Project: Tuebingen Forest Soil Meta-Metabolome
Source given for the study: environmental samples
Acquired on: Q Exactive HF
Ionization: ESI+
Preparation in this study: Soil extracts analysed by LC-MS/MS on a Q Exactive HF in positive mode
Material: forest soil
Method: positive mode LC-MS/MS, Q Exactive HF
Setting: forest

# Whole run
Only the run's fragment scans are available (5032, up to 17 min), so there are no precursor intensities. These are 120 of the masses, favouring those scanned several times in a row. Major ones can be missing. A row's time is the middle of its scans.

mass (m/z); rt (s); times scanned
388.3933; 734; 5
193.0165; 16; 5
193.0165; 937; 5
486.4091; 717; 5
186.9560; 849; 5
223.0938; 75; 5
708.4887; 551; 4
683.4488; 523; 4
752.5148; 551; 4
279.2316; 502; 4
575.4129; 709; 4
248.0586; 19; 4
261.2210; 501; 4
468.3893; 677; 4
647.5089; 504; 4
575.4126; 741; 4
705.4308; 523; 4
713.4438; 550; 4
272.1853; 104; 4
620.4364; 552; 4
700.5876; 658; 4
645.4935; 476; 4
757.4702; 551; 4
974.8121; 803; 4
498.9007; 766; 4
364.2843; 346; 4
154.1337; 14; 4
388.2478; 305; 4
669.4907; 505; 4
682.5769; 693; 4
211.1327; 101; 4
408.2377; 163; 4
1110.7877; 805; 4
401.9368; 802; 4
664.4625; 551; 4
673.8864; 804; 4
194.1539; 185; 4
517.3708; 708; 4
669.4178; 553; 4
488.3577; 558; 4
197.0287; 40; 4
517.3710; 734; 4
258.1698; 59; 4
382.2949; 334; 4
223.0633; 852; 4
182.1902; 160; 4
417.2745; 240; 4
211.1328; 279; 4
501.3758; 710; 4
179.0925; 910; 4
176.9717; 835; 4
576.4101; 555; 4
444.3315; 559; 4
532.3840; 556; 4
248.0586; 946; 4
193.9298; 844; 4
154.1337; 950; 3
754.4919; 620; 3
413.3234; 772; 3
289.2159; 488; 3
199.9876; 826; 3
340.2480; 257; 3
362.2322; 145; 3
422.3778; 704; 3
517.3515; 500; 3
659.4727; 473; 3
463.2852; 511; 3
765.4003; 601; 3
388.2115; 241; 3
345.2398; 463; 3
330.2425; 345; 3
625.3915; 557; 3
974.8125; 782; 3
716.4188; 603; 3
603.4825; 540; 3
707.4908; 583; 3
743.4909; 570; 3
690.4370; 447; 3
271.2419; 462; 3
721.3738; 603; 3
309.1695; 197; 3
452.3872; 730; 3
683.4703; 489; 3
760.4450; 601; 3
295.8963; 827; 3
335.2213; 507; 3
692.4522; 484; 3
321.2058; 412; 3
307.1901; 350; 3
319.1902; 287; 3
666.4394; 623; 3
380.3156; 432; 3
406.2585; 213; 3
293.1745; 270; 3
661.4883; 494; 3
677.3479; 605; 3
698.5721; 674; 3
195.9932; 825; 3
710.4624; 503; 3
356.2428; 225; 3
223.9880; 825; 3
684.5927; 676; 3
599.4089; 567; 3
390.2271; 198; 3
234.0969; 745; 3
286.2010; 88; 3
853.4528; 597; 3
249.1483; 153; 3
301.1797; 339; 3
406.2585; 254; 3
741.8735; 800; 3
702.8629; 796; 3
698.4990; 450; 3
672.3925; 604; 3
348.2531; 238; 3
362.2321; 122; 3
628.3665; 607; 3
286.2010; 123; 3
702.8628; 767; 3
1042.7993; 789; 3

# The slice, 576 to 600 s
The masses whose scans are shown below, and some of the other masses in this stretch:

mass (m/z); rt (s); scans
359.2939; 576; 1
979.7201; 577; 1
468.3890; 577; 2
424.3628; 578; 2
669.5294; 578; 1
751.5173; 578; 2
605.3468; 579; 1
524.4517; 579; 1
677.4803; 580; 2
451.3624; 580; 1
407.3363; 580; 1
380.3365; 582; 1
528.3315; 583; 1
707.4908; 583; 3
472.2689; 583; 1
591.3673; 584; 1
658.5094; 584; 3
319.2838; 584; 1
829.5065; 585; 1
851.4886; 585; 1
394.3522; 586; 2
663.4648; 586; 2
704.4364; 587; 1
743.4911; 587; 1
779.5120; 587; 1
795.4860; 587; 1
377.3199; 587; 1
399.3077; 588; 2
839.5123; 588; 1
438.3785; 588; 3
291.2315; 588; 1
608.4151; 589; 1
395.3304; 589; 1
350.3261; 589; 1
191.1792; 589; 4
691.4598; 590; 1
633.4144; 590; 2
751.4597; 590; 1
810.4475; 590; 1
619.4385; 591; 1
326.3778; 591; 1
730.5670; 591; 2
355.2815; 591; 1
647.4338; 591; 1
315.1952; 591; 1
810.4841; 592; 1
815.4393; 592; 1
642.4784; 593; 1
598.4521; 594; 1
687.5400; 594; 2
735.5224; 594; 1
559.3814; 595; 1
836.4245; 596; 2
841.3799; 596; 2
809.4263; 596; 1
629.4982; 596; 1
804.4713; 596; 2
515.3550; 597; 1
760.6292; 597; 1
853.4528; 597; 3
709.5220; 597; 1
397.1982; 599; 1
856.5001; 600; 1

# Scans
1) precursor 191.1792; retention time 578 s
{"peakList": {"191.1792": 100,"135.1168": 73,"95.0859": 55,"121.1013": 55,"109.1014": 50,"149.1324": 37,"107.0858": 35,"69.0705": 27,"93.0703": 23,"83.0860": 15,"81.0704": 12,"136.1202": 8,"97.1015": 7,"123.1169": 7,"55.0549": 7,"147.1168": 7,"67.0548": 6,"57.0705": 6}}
The ion is C14H23+.
Peak formulas, by exact mass:
- 191.1792 C14H23+ precursor
- 149.1324 C11H17+
- 109.1014 C8H13+
- 107.0858 C8H11+
- 97.1015 C7H13+
- 95.0859 C7H11+
- 93.0703 C7H9+
- 83.0860 C6H11+
- 81.0704 C6H9+
- 69.0705 C5H9+
- 67.0548 C5H7+
- 57.0705 C4H9+
- 55.0549 C4H7+

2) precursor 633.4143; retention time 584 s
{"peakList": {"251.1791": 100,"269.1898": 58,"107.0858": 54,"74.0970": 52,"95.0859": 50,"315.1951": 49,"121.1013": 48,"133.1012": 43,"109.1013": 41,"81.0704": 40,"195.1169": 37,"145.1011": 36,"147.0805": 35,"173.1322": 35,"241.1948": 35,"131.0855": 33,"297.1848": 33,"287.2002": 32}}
Ion formula probably C40H57O6+.
Peak formulas, by exact mass:
- 315.1951 C20H27O3+
- 297.1848 C20H25O2+
- 287.2002 C19H27O2+
- 269.1898 C19H25O+
- 251.1791 C19H23+
- 241.1948 C18H25+
- 195.1169 C15H15+
- 109.1013 C8H13+
- 107.0858 C8H11+
- 95.0859 C7H11+
- 81.0704 C6H9+

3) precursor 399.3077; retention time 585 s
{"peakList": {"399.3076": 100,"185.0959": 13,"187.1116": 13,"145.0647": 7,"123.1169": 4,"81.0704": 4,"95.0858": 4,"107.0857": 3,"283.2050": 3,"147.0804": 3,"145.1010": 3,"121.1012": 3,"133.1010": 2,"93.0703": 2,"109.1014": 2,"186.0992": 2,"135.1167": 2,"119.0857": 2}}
Ion formula probably C21H44NaO5+. This ion alone may not settle the call.

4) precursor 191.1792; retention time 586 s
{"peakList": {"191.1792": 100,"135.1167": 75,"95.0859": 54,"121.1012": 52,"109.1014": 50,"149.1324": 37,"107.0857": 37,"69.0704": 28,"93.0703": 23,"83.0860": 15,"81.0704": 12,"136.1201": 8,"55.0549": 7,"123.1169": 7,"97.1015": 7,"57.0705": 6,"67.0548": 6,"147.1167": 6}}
The ion is C14H23+.
Peak formulas, by exact mass:
- 191.1792 C14H23+ precursor
- 149.1324 C11H17+
- 109.1014 C8H13+
- 107.0857 C8H11+
- 97.1015 C7H13+
- 95.0859 C7H11+
- 93.0703 C7H9+
- 83.0860 C6H11+
- 81.0704 C6H9+
- 69.0704 C5H9+
- 67.0548 C5H7+
- 57.0705 C4H9+
- 55.0549 C4H7+

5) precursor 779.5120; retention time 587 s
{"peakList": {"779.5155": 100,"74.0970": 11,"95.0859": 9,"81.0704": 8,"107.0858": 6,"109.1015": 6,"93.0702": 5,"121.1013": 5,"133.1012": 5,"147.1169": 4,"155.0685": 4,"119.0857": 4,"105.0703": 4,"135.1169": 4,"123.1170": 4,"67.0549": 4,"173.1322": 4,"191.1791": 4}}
Fragments with one fitting formula: 119.0857 C9H11+, 109.1015 C8H13+, 107.0858 C8H11+, 105.0703 C8H9+, 95.0859 C7H11+, 93.0702 C7H9+, 81.0704 C6H9+. No formula scored well. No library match.

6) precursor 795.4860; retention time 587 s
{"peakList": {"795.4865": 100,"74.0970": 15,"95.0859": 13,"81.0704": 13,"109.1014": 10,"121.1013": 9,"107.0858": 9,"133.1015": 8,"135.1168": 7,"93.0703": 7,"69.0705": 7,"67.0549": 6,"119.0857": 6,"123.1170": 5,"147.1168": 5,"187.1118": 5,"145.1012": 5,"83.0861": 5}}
The ion is C46H68NO10+. Class: Prenol lipids. What was isolated is the M+1 isotope of that ion.

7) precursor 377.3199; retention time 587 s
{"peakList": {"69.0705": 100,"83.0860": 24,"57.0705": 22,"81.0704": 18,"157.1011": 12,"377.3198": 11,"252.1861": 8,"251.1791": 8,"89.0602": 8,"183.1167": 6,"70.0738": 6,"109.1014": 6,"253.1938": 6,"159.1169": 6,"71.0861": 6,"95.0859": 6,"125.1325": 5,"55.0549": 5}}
Likely formula C28H44O2 ([M+H-2H2O]+, ion C28H41+). Class: Steroids and steroid derivatives.
Peak formulas, by exact mass:
- 377.3198 C28H41+ precursor
- 251.1791 C19H23+
- 183.1167 C14H15+
- 125.1325 C9H17+
- 109.1014 C8H13+
- 95.0859 C7H11+
- 83.0860 C6H11+
- 81.0704 C6H9+
- 71.0861 C5H11+
- 69.0705 C5H9+
- 57.0705 C4H9+
- 55.0549 C4H7+
Ranked candidates for C28H44O2 [M+H-2H2O]+:
- 5,6-Epoxyergosterol, CC(C)C(C)C=CC(C)C1CCC2C3=CC4OC45CC(O)CCC5(C)C3CCC21C 0.14
- CC(C)C(C)C=CC(C)C1CCC2C3=CCC4(O)CC(O)CCC4(C)C3=CCC21C (in silico) 0.04
- CC(C)C(C)C=CC(C)C1CCC2C3=CC(O)C4=CC(O)CCC4(C)C3CCC21C (in silico) 0.04
- other 0.78

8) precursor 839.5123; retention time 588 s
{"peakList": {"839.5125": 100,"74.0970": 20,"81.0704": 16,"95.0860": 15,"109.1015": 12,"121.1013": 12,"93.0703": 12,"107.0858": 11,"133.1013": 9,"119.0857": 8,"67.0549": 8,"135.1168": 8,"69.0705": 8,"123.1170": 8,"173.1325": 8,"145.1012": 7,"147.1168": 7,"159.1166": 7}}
Fragments with one fitting formula: 119.0857 C9H11+, 109.1015 C8H13+, 107.0858 C8H11+, 95.0860 C7H11+, 93.0703 C7H9+, 81.0704 C6H9+. No formula scored well. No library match.

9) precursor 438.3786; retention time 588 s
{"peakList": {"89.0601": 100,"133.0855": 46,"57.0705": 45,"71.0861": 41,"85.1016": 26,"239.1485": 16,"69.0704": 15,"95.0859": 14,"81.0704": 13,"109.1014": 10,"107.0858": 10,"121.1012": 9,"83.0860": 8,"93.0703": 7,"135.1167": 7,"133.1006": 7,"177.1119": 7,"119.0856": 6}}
Likely formula C23H48O6 ([M+NH4]+, ion C23H52NO6+). Class: Organooxygen compounds.
Peak formulas, by exact mass:
- 239.1485 C10H23O6+
- 119.0856 C9H11+
- 109.1014 C8H13+
- 107.0858 C8H11+
- 95.0859 C7H11+
- 93.0703 C7H9+
- 85.1016 C6H13+
- 83.0860 C6H11+
- 81.0704 C6H9+
- 71.0861 C5H11+
- 69.0704 C5H9+
- 57.0705 C4H9+
Ranked candidates for C23H48O6 [M+NH4]+:
- 2-[2-[2-[2-(2-tridecoxyethoxy)ethoxy]ethoxy]ethoxy]ethanol, CCCCCCCCCCCCCOCCOCCOCCOCCOCCO 0.29
- other 0.71

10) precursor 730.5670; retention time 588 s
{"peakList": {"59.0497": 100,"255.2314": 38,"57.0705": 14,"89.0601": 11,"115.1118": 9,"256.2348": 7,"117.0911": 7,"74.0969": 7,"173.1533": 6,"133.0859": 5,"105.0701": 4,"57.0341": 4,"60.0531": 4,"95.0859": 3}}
Likely formula C37H76O12 ([M+NH4]+, ion C37H80NO12+). Class: Organooxygen compounds.
Peak formulas, by exact mass:
- 255.2314 C16H31O2+
- 173.1533 C10H21O2+
- 117.0911 C6H13O2+
- 115.1118 C7H15O+
- 105.0701 C8H9+
- 89.0601 C4H9O2+
- 59.0497 C3H7O+
- 57.0705 C4H9+
- 57.0341 C3H5O+
Ranked candidates for C37H76O12 [M+NH4]+:
- CCCCOCC(C)OCC(C)OCC(C)OCC(C)OCC(C)OCC(C)OCC(C)OCC(C)OCC(C)OCC(C)OCC(C)O 0.20
- CCCCOC(C)COC(C)COC(C)COC(C)COC(C)COC(C)COC(C)COC(C)COC(C)COC(C)COC(C)CO 0.11
- other 0.69

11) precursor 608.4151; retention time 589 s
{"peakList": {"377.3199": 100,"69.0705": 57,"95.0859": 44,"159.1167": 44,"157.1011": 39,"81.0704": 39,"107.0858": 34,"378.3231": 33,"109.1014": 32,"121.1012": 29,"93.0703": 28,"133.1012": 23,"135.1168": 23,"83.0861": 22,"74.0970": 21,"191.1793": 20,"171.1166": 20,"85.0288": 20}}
The ion is C34H58NO8+.
Peak formulas, by exact mass:
- 191.1793 C14H23+
- 109.1014 C8H13+
- 107.0858 C8H11+
- 95.0859 C7H11+
- 93.0703 C7H9+
- 85.0288 C4H5O2+
- 83.0861 C6H11+
- 81.0704 C6H9+
- 69.0705 C5H9+

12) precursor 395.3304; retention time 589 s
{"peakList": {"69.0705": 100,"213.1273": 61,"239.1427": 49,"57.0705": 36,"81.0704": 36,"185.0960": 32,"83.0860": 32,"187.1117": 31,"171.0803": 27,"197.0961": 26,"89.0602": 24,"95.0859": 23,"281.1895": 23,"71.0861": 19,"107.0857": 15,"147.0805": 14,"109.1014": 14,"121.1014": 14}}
Elutes with scan 7, and the two masses fit one molecule, C28H44O2, as [M+H-2H2O]+ there and [M+H-H2O]+ here. So this ion is probably C28H43O+.
Peak formulas, by exact mass:
- 281.1895 C20H25O+
- 239.1427 C17H19O+
- 213.1273 C15H17O+
- 197.0961 C14H13O+
- 187.1117 C13H15O+
- 185.0960 C13H13O+
- 171.0803 C12H11O+
- 109.1014 C8H13+
- 107.0857 C8H11+
- 95.0859 C7H11+
- 83.0860 C6H11+
- 81.0704 C6H9+
- 71.0861 C5H11+
- 69.0705 C5H9+
- 57.0705 C4H9+

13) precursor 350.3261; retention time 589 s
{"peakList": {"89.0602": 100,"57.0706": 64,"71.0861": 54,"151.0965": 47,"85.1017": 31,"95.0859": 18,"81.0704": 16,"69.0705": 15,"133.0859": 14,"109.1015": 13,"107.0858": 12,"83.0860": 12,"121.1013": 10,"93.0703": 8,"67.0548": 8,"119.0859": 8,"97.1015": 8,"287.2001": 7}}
[M+NH4]+ of C19H40O4; a weak lead is 2-[2-(2-tridecoxyethoxy)ethoxy]ethanol, CCCCCCCCCCCCCOCCOCCOCCO or something close to it. Class: Organooxygen compounds.
Peak formulas, by exact mass:
- 151.0965 C6H15O4+
- 119.0859 C9H11+
- 109.1015 C8H13+
- 107.0858 C8H11+
- 97.1015 C7H13+
- 95.0859 C7H11+
- 93.0703 C7H9+
- 85.1017 C6H13+
- 83.0860 C6H11+
- 81.0704 C6H9+
- 71.0861 C5H11+
- 69.0705 C5H9+
- 67.0548 C5H7+
- 57.0706 C4H9+
Ranked candidates for C19H40O4 [M+NH4]+:
- 2-[2-(2-tridecoxyethoxy)ethoxy]ethanol, CCCCCCCCCCCCCOCCOCCOCCO 0.41
- 2-[2-[2-(11-methyldodecoxy)ethoxy]ethoxy]ethanol, CC(C)CCCCCCCCCCOCCOCCOCCO 0.04
- other 0.55

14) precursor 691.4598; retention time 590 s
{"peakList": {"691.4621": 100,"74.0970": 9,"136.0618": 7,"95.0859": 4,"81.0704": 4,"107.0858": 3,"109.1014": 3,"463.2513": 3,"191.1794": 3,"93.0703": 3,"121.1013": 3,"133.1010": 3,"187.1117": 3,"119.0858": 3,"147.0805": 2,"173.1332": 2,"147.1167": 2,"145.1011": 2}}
Fragments with one fitting formula: 136.0618 C5H6N5+, 119.0858 C9H11+, 109.1014 C8H13+, 107.0858 C8H11+, 95.0859 C7H11+, 93.0703 C7H9+, 81.0704 C6H9+, 74.0970 C4H12N+. Often a marker: 136.0618 (protonated adenine); isomers are possible. Candidate ion formulas, none certain: C32H63N6O10+ 0.15. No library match.

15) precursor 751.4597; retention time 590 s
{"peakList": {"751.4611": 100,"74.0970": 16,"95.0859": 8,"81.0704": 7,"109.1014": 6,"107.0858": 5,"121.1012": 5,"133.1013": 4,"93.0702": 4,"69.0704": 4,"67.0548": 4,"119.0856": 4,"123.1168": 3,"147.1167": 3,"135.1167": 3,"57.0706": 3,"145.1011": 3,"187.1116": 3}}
Fragments with one fitting formula: 119.0856 C9H11+, 109.1014 C8H13+, 107.0858 C8H11+, 95.0859 C7H11+, 93.0702 C7H9+, 81.0704 C6H9+, 74.0970 C4H12N+, 69.0704 C5H9+. No formula scored well. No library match.

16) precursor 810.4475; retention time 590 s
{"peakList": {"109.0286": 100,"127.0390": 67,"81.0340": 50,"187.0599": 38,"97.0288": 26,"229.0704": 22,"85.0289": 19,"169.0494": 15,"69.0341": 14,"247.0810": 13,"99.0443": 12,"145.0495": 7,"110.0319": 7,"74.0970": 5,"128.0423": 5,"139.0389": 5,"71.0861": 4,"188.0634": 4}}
Likely formula C38H64O17 ([M+NH4]+, ion C38H68NO17+).
Peak formulas, by exact mass:
- 247.0810 C10H15O7+
- 229.0704 C10H13O6+
- 187.0599 C8H11O5+
- 169.0494 C8H9O4+
- 145.0495 C6H9O4+
- 139.0389 C7H7O3+
- 127.0390 C6H7O3+
- 109.0286 C6H5O2+
- 99.0443 C5H7O2+
- 97.0288 C5H5O2+
- 85.0289 C4H5O2+
- 81.0340 C5H5O+
- 69.0341 C4H5O+

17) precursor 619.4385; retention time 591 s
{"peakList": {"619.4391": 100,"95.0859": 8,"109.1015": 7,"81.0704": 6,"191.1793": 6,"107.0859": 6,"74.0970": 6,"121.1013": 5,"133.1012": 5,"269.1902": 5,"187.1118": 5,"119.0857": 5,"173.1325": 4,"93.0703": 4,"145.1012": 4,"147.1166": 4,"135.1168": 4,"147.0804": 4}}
Likely formula C31H64O10 ([M+Na]+, ion C31H64NaO10+). Class: Organooxygen compounds. This ion alone may not settle the call.
Peak formulas, by exact mass:
- 619.4391 C31H64NaO10+ precursor
- 269.1902 C19H25O+
- 191.1793 C14H23+
- 187.1118 C13H15O+
- 119.0857 C9H11+
- 109.1015 C8H13+
- 107.0859 C8H11+
- 95.0859 C7H11+
- 93.0703 C7H9+
- 81.0704 C6H9+

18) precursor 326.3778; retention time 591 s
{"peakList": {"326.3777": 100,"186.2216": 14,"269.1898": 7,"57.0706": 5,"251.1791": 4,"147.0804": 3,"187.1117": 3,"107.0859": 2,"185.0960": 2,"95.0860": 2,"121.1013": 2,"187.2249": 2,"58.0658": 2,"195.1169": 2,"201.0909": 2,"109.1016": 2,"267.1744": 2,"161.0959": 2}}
The ion is C22H48N+.

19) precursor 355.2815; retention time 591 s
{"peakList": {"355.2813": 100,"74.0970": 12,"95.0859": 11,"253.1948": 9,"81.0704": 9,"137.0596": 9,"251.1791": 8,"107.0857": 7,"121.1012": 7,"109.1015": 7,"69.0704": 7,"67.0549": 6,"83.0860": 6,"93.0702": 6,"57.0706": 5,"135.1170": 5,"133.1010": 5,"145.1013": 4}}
Elutes with scan 13, and the two masses fit one molecule, C19H40O4, as [M+NH4]+ there and [M+Na]+ here. The ion is then C19H40NaO4+.
Peak formulas, by exact mass:
- 355.2813 C19H40NaO4+ precursor
- 109.1015 C8H13+
- 107.0857 C8H11+
- 95.0859 C7H11+
- 93.0702 C7H9+
- 83.0860 C6H11+
- 81.0704 C6H9+
- 69.0704 C5H9+
- 67.0549 C5H7+
- 57.0706 C4H9+

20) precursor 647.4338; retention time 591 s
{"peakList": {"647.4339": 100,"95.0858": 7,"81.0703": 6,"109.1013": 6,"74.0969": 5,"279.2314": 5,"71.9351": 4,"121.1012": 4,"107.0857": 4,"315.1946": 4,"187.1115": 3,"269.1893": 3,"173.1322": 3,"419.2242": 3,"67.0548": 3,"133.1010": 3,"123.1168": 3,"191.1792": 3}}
Fragments with one fitting formula: 109.1013 C8H13+, 107.0857 C8H11+, 95.0858 C7H11+, 81.0703 C6H9+, 74.0969 C4H12N+. No formula scored well. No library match.

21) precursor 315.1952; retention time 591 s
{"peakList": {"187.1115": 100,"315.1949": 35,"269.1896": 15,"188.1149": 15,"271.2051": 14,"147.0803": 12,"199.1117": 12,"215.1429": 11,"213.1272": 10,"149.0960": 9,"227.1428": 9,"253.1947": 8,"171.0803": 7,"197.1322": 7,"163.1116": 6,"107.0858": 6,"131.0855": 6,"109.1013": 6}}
Level 3: C20H26O3 | [M+H]+ | 1,4a-dimethyl-9-oxo-7-propan-2-yl-3,4,10,10a-tetrahydro-2H-phenanthrene-1-carboxylic acid or isomer | c1cc2c(cc1C(C)C)C(=O)CC1C(C)(C(=O)O)CCCC21C. Belongs to Lipids and lipid-like molecules > Prenol lipids.
Peak formulas, by exact mass:
- 315.1949 C20H27O3+ precursor
- 271.2051 C19H27O+
- 269.1896 C19H25O+
- 227.1428 C16H19O+
- 213.1272 C15H17O+
- 199.1117 C14H15O+
- 197.1322 C15H17+
- 187.1115 C13H15O+
- 171.0803 C12H11O+
- 163.1116 C11H15O+
- 109.1013 C8H13+
- 107.0858 C8H11+

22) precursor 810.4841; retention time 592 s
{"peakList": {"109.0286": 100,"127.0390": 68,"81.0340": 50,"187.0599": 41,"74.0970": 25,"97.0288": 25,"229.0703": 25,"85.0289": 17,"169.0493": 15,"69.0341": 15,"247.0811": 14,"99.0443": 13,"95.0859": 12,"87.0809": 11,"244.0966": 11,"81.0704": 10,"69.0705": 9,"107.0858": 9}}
Ion formula probably C39H72NO16+.
Peak formulas, by exact mass:
- 247.0811 C10H15O7+
- 244.0966 C14H14NO3+
- 229.0703 C10H13O6+
- 187.0599 C8H11O5+
- 169.0493 C8H9O4+
- 127.0390 C6H7O3+
- 109.0286 C6H5O2+
- 107.0858 C8H11+
- 99.0443 C5H7O2+
- 97.0288 C5H5O2+
- 95.0859 C7H11+
- 87.0809 C5H11O+
- 85.0289 C4H5O2+
- 81.0704 C6H9+
- 81.0340 C5H5O+
- 69.0705 C5H9+
- 69.0341 C4H5O+

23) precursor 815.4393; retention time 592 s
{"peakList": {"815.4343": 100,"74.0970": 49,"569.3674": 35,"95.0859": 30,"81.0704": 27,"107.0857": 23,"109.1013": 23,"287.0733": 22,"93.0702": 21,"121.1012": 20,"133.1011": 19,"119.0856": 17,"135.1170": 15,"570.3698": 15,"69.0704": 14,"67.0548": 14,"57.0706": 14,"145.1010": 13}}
Fragments with one fitting formula: 119.0856 C9H11+, 109.1013 C8H13+, 107.0857 C8H11+, 95.0859 C7H11+, 93.0702 C7H9+, 81.0704 C6H9+, 74.0970 C4H12N+, 67.0548 C5H7+. No formula scored well. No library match.

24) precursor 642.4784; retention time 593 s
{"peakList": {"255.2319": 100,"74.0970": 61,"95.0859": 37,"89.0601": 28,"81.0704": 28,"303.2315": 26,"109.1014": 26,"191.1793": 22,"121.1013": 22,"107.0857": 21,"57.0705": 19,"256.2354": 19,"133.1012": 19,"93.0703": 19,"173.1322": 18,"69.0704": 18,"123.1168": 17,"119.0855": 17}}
Ion formula probably C32H68NO11+. The call may need more than this one scan.
Peak formulas, by exact mass:
- 303.2315 C20H31O2+
- 255.2319 C16H31O2+
- 191.1793 C14H23+
- 119.0855 C9H11+
- 109.1014 C8H13+
- 107.0857 C8H11+
- 95.0859 C7H11+
- 93.0703 C7H9+
- 89.0601 C4H9O2+
- 81.0704 C6H9+
- 69.0704 C5H9+
- 57.0705 C4H9+

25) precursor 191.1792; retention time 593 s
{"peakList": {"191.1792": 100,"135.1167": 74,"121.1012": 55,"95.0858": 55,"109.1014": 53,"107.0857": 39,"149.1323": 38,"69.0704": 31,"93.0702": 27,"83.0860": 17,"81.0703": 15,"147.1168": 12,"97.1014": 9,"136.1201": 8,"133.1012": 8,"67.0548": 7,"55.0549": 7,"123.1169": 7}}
The ion is C14H23+.
Peak formulas, by exact mass:
- 191.1792 C14H23+ precursor
- 149.1323 C11H17+
- 109.1014 C8H13+
- 107.0857 C8H11+
- 97.1014 C7H13+
- 95.0858 C7H11+
- 93.0702 C7H9+
- 83.0860 C6H11+
- 81.0703 C6H9+
- 69.0704 C5H9+
- 67.0548 C5H7+
- 55.0549 C4H7+

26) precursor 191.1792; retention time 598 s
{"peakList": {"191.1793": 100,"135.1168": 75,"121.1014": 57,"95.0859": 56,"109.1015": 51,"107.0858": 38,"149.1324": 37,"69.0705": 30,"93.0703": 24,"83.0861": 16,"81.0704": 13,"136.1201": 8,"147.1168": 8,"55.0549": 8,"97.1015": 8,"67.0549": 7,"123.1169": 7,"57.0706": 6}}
The ion is C14H23+.
Peak formulas, by exact mass:
- 191.1793 C14H23+ precursor
- 149.1324 C11H17+
- 109.1015 C8H13+
- 107.0858 C8H11+
- 97.1015 C7H13+
- 95.0859 C7H11+
- 93.0703 C7H9+
- 83.0861 C6H11+
- 81.0704 C6H9+
- 69.0705 C5H9+
- 67.0549 C5H7+
- 57.0706 C4H9+
- 55.0549 C4H7+

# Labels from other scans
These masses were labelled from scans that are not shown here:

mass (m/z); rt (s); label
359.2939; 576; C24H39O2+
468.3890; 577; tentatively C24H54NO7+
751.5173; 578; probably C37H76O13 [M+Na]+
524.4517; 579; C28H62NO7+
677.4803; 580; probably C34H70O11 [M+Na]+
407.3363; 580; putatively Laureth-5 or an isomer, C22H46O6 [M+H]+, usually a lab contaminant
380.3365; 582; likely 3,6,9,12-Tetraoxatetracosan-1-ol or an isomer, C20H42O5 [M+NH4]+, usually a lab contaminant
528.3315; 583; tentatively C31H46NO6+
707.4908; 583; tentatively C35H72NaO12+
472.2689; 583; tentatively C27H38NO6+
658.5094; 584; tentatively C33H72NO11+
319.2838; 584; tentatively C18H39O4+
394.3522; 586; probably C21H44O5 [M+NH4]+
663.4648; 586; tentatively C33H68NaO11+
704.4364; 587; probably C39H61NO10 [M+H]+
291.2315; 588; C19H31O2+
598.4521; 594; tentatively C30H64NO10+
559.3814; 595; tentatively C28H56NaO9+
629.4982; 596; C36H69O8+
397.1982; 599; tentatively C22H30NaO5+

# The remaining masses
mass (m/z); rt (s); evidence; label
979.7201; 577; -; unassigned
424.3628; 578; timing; probably [M+NH4]+ of the molecule that gives 407.3363 (putatively Laureth-5 or an isomer), usually a lab contaminant
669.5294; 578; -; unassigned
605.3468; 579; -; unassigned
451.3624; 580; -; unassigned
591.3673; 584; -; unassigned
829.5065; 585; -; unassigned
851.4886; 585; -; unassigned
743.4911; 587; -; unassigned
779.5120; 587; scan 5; unassigned
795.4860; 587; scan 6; perhaps an isotope peak of C46H68NO10+
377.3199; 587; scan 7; probably C28H44O2 [M+H-2H2O]+
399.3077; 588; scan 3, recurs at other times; tentatively C21H44NaO5+ (perhaps background, or a peak's tail)
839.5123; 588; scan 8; unassigned
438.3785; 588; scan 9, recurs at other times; probably C23H48O6 [M+NH4]+ (perhaps background, or a peak's tail)
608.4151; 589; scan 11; C34H58NO8+
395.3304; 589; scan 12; tentatively C28H43O+
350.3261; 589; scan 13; tentatively 2-[2-(2-tridecoxyethoxy)ethoxy]ethanol or an isomer, C19H40O4 [M+NH4]+, usually a lab contaminant
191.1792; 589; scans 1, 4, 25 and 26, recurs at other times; C14H23+ (perhaps background, or a peak's tail)
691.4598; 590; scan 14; unassigned
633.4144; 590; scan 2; tentatively C40H57O6+
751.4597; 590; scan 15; unassigned
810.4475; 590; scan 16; probably C38H64O17 [M+NH4]+
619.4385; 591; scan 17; probably C31H64O10 [M+Na]+
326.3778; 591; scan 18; probably C22H48N+
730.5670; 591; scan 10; probably C37H76O12 [M+NH4]+
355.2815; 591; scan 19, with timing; probably [M+Na]+ of the molecule that gives 350.3261 (tentatively 2-[2-(2-tridecoxyethoxy)ethoxy]ethanol or an isomer), usually a lab contaminant
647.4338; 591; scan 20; unassigned
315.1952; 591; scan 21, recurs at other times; tentatively 1,4a-dimethyl-9-oxo-7-propan-2-yl-3,4,10,10a-tetrahydro-2H-phenanthrene-1-carboxylic acid or an isomer, C20H26O3 [M+H]+ (perhaps background, or a peak's tail)
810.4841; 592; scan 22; tentatively C39H72NO16+
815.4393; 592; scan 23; unassigned
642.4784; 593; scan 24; tentatively C32H68NO11+
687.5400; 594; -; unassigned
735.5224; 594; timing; probably [M+Na]+ of the molecule that gives 730.5670 (C37H76O12)
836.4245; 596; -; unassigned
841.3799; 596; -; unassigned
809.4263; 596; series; likely a PEG-type polymer or detergent, one of a series with steps of C2H4O
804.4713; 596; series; likely a PEG-type polymer or detergent, one of a series with steps of C2H4O
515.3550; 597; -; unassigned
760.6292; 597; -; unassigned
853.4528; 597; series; likely a PEG-type polymer or detergent, one of a series with steps of C2H4O
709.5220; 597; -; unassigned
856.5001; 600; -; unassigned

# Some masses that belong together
- At 580 s, 2 masses probably come from one molecule, putatively Laureth-5 or an isomer (C22H46O6), usually a lab contaminant: 407.3363 [M+H]+ and 424.3628 [M+NH4]+.
- At 589 s, 2 masses probably come from one molecule, tentatively 2-[2-(2-tridecoxyethoxy)ethoxy]ethanol or an isomer (C19H40O4), usually a lab contaminant: 350.3261 [M+NH4]+ and 355.2815 [M+Na]+.
- At 591 s, 2 masses probably come from one molecule, C37H76O12: 730.5670 [M+NH4]+ and 735.5224 [M+Na]+.